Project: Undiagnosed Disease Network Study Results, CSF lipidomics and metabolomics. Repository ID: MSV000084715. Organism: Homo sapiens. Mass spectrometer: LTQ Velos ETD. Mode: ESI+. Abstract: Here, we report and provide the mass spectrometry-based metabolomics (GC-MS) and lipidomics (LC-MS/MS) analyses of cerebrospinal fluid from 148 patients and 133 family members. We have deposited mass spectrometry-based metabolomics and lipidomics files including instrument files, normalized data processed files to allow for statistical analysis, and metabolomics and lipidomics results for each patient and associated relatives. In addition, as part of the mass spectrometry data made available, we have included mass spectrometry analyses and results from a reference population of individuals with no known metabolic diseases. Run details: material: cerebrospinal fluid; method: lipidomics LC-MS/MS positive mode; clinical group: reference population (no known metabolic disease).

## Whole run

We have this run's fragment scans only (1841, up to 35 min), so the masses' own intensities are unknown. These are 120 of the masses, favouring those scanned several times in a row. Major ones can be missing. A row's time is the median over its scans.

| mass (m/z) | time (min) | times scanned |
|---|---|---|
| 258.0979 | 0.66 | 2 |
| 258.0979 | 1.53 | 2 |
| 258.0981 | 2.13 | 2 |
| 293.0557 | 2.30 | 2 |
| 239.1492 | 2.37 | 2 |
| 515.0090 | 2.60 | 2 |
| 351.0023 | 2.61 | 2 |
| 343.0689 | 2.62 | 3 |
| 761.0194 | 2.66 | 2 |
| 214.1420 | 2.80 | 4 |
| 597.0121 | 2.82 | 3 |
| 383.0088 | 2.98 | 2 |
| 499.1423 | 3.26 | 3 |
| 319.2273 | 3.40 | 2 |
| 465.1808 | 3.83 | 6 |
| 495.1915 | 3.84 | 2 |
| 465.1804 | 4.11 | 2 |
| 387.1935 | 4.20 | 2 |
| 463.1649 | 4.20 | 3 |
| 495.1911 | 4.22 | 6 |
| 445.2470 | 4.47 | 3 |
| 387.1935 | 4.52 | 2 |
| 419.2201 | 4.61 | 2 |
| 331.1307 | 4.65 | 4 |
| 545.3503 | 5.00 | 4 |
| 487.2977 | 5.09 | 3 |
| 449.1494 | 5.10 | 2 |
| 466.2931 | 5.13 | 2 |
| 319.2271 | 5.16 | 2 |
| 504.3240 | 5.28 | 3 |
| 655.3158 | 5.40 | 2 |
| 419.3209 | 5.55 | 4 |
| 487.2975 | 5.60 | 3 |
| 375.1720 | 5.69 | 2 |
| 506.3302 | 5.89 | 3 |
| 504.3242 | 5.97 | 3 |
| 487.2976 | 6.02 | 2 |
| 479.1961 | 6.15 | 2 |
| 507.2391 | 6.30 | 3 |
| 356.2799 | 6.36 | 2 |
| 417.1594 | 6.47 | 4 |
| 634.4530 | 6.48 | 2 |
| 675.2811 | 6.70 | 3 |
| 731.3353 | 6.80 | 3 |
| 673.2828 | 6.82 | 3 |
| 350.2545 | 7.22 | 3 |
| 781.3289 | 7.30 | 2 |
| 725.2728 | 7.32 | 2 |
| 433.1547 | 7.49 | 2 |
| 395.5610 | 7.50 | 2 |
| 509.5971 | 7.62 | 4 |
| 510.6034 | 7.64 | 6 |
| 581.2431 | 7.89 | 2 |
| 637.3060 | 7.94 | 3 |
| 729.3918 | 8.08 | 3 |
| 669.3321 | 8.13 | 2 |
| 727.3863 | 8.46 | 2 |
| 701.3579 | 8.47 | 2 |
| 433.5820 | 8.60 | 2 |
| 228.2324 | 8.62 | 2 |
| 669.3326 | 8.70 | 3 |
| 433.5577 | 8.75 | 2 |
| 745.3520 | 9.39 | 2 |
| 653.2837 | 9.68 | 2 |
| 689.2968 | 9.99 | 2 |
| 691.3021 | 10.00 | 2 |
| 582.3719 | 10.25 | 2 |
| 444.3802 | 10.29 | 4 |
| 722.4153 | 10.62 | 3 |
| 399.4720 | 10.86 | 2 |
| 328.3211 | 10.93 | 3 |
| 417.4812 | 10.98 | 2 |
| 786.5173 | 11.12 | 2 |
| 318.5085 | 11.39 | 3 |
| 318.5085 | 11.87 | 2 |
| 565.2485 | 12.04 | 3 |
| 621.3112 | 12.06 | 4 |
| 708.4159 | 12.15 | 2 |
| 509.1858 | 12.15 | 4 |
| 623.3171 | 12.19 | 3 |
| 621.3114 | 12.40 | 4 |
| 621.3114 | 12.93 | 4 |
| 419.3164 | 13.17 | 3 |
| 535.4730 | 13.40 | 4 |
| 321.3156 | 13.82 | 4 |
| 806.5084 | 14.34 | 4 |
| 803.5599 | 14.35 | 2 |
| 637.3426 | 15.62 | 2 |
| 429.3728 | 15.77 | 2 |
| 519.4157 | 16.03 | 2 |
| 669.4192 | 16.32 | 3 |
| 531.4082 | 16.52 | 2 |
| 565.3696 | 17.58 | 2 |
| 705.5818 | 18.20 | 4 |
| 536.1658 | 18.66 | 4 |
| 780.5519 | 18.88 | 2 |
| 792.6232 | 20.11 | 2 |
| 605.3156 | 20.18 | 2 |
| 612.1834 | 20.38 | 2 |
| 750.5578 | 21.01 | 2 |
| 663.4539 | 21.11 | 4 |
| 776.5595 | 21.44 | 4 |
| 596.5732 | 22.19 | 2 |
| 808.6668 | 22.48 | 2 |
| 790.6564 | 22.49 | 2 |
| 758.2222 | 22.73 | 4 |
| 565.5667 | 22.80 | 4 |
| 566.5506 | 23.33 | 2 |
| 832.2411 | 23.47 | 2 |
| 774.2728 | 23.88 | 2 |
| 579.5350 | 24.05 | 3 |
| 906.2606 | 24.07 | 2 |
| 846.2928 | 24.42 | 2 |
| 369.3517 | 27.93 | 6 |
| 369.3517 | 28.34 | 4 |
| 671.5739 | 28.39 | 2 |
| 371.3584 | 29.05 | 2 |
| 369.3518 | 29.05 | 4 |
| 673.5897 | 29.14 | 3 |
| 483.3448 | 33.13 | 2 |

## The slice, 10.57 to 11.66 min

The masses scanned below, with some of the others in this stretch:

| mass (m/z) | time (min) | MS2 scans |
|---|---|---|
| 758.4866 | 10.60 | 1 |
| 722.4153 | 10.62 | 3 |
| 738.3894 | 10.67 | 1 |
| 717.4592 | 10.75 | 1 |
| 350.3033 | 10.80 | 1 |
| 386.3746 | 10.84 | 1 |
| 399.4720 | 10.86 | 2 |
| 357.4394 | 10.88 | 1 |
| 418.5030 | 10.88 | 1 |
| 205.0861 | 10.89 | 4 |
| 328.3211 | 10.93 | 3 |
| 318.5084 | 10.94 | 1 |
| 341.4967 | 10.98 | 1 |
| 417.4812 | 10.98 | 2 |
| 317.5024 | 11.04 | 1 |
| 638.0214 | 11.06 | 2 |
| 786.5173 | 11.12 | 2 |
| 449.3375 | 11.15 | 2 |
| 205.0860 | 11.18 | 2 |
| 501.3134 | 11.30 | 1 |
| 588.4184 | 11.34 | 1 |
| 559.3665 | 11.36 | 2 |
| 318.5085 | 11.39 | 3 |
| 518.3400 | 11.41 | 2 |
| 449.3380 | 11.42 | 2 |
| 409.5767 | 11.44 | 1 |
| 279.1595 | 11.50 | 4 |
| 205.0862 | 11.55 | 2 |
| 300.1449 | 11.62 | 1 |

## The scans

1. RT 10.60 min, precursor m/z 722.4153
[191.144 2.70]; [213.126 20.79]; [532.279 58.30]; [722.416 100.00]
Tentatively Antioxidant TH-1790, Cc1cc(C(C)(C)C)c(O)c(C)c1Cn1c(=O)n(Cc2c(C)cc(C(C)(C)C)c(O)c2C)c(=O)n(Cc2c(C)cc(C(C)(C)C)c(O)c2C)c1=O (C42H57N3O6, [M+Na]+). Class: Benzene and substituted derivatives.
Annotated peaks:
- 722.416 precursor
- 191.144 C13H19O+
Candidates for C42H57N3O6 [M+Na]+, with the chance of each:
- 0.57 Antioxidant TH-1790, Cc1cc(C(C)(C)C)c(O)c(C)c1Cn1c(=O)n(Cc2c(C)cc(C(C)(C)C)c(O)c2C)c(=O)n(Cc2c(C)cc(C(C)(C)C)c(O)c2C)c1=O
- 0.04 CCc1cc(Cn2c(=O)n(Cc3cc(CC)c(O)c(C(C)(C)C)c3)c(=O)n(Cc3cc(CC)c(O)c(C(C)(C)C)c3)c2=O)cc(C(C)(C)C)c1O
- 0.04 CC(C)c1cc(Cn2c(=O)n(Cc3cc(C(C)C)c(O)c(C(C)C)c3)c(=O)n(Cc3cc(C(C)C)c(O)c(C(C)C)c3)c2=O)cc(C(C)C)c1O
- 0.35 other

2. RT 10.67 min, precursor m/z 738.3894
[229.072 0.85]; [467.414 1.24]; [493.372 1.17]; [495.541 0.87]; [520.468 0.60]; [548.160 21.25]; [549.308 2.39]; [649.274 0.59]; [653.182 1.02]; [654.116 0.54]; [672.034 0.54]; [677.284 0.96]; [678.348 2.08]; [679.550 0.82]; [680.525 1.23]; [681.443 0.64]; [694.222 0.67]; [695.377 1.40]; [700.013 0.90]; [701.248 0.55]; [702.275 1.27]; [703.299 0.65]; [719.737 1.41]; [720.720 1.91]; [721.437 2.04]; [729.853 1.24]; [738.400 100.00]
Appears at about the same time as scan 1, and the two masses fit one molecule, C42H57N3O6, as [M+Na]+ there and [M+K]+ here. The ion is then C42H57KN3O6+.

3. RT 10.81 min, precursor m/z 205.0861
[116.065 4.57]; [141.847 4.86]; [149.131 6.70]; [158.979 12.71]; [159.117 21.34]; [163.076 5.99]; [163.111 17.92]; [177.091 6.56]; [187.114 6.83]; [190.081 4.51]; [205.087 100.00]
Best ion formula, uncertain: C12H13O3+. This scan alone may not settle the call.

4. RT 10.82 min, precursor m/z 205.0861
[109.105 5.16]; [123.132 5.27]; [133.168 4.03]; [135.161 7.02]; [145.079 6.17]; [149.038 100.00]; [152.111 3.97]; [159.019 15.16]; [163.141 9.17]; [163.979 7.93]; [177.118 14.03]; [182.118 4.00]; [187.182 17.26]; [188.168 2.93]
Composition C12H13O3+; not identified further. This scan alone may not settle the call.

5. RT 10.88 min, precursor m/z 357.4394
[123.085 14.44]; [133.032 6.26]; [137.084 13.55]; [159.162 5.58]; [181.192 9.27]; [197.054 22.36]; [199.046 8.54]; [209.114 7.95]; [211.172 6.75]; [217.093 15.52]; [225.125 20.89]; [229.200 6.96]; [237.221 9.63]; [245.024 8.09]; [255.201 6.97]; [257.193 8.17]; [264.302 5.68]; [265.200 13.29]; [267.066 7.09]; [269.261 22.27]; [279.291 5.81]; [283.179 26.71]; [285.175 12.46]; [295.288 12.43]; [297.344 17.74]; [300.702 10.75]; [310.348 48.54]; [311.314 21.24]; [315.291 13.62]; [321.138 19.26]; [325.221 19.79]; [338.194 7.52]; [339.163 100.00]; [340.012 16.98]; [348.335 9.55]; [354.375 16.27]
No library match. No formula scored well.

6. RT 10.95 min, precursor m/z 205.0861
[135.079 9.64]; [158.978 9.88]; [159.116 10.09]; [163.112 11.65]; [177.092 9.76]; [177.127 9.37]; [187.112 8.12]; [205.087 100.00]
Best ion formula, uncertain: C12H13O3+. This scan alone may not settle the call.

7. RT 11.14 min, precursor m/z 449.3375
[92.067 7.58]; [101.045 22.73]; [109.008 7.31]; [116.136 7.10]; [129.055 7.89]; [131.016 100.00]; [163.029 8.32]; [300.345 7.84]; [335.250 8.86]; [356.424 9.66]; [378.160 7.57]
Best ion formula, uncertain: C26H45N2O4+. This scan alone may not settle the call. Much of the strong signal is not assigned to this ion.

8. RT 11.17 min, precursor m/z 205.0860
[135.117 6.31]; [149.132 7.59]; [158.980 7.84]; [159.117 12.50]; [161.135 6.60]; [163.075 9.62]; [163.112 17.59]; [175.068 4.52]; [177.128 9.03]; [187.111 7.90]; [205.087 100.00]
Best ion formula, uncertain: C12H13O3+. This scan alone may not settle the call.

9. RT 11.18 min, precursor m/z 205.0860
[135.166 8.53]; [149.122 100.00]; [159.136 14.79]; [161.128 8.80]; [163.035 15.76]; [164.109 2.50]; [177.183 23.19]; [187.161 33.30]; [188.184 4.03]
Best ion formula, uncertain: C12H13O3+. This scan alone may not settle the call. Much of the strong signal is not assigned to this ion.

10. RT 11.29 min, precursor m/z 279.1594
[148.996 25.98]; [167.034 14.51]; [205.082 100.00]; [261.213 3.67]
Composition C16H23O4+; not identified further. This scan alone may not settle the call. Much of the strong signal is not assigned to this ion.

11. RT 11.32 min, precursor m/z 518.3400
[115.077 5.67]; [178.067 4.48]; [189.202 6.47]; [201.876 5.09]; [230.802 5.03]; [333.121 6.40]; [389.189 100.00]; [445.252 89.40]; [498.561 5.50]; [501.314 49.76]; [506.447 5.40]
Best ion formula, uncertain: C30H49NO4P+. This ion alone may not settle the call.
Annotated peaks:
- 501.314 C30H46O4P+ (loss of NH3)
- 445.252 C26H38O4P+ (loss of C4H11N)
- 389.189 C22H30O4P+ (loss of C8H19N)

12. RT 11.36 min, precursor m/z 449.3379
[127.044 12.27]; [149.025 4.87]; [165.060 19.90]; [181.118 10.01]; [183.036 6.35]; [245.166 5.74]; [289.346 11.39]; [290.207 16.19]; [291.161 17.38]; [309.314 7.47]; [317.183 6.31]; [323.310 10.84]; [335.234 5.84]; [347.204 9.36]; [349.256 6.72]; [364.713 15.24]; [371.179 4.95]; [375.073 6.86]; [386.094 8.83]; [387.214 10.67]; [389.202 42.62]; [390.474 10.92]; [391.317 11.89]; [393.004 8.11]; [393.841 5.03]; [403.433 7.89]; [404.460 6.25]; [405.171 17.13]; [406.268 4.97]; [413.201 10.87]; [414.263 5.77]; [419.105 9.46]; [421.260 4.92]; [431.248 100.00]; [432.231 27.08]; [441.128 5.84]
Best ion formula, uncertain: C26H45N2O4+. This scan alone may not settle the call. Much of the strong signal is not assigned to this ion.

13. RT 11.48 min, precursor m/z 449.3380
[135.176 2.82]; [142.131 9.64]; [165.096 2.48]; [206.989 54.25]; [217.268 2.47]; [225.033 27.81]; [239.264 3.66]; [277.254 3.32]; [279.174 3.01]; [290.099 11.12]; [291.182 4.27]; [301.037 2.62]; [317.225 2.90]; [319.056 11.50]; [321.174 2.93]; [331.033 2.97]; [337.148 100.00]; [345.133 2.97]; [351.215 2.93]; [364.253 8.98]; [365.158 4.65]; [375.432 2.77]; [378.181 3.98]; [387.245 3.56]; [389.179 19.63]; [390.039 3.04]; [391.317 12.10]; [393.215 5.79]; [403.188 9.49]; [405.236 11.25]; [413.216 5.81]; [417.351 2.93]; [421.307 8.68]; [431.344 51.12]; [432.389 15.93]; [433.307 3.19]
Best ion formula, uncertain: C26H45N2O4+. This scan alone may not settle the call. Much of the strong signal is not assigned to this ion.

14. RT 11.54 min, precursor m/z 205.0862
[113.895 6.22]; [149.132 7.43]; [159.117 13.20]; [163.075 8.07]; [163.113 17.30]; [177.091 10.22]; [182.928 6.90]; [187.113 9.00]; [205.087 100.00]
Best ion formula, uncertain: C12H13O3+. This scan alone may not settle the call.

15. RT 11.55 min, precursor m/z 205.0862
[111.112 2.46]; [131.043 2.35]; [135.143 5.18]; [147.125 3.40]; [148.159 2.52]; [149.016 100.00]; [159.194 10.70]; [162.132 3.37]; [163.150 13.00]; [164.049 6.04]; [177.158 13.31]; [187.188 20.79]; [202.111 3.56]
Best ion formula, uncertain: C12H13O3+. This scan alone may not settle the call. Much of the strong signal is not assigned to this ion.

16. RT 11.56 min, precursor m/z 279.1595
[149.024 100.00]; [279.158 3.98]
Ion C16H23O4+, likely [M+H]+ of C16H22O4; structure open. Class: Benzene and substituted derivatives.
Annotated peaks:
- 279.158 precursor
- 149.024 C8H5O3+ (loss of C8H18O)

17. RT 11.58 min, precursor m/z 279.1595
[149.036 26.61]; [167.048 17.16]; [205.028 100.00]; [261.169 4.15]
Composition C16H23O4+; not identified further. This scan alone may not settle the call. Much of the strong signal is not assigned to this ion.

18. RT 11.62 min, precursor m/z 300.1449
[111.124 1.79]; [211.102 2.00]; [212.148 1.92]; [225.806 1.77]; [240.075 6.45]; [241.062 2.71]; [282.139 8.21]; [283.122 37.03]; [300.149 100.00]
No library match. Candidate ion formulas, none certain: C14H23ClN3O2+, score 0.66. If right, neutral C14H22ClN3O2, [M+H]+. Under C14H23ClN3O2+: peaks explained: 283.122 C14H20ClN2O2+, 282.139 C14H21ClN3O+, 211.102 C11H16ClN2+.

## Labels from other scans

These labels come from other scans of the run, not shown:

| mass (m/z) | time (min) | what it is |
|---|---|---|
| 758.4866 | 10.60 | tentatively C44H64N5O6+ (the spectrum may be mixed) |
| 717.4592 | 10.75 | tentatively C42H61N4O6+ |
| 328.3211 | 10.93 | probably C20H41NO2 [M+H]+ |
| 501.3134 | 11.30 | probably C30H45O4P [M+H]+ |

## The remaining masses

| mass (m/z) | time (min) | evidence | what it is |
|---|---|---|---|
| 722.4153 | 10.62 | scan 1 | tentatively Antioxidant TH-1790, C42H57N3O6 [M+Na]+, usually a lab contaminant |
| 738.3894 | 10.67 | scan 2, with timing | probably [M+K]+ of the molecule that gives 722.4153 (tentatively Antioxidant TH-1790), usually a lab contaminant |
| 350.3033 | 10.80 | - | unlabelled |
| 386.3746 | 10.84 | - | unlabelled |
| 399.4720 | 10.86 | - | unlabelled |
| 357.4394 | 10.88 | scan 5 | unlabelled |
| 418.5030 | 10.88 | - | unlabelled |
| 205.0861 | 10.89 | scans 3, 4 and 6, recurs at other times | tentatively C12H13O3+ (perhaps background, or a peak's tail) |
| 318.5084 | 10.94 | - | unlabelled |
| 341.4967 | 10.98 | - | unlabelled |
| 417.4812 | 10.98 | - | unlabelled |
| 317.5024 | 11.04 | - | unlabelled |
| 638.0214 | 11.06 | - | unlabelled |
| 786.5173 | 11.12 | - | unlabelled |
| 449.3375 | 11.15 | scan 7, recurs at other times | tentatively C26H45N2O4+ (the spectrum may be mixed) (perhaps background, or a peak's tail) |
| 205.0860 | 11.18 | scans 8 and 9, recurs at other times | tentatively C12H13O3+ (perhaps background, or a peak's tail) |
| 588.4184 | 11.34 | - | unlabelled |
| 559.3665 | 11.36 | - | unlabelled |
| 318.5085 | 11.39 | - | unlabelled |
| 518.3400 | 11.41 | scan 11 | tentatively C30H49NO4P+ |
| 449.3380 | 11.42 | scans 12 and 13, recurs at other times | tentatively C26H45N2O4+ (the spectrum may be mixed) (perhaps background, or a peak's tail) |
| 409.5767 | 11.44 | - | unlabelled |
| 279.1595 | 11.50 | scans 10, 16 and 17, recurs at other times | probably C16H22O4 [M+H]+ (perhaps background, or a peak's tail) |
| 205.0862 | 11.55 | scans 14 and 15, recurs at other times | tentatively C12H13O3+ (perhaps background, or a peak's tail) |
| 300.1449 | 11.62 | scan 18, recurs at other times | unlabelled (perhaps background, or a peak's tail) |

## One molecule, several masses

- At 10.62 min, 2 masses probably come from one molecule, tentatively Antioxidant TH-1790 (C42H57N3O6), usually a lab contaminant: 722.4153 [M+Na]+ and 738.3894 [M+K]+.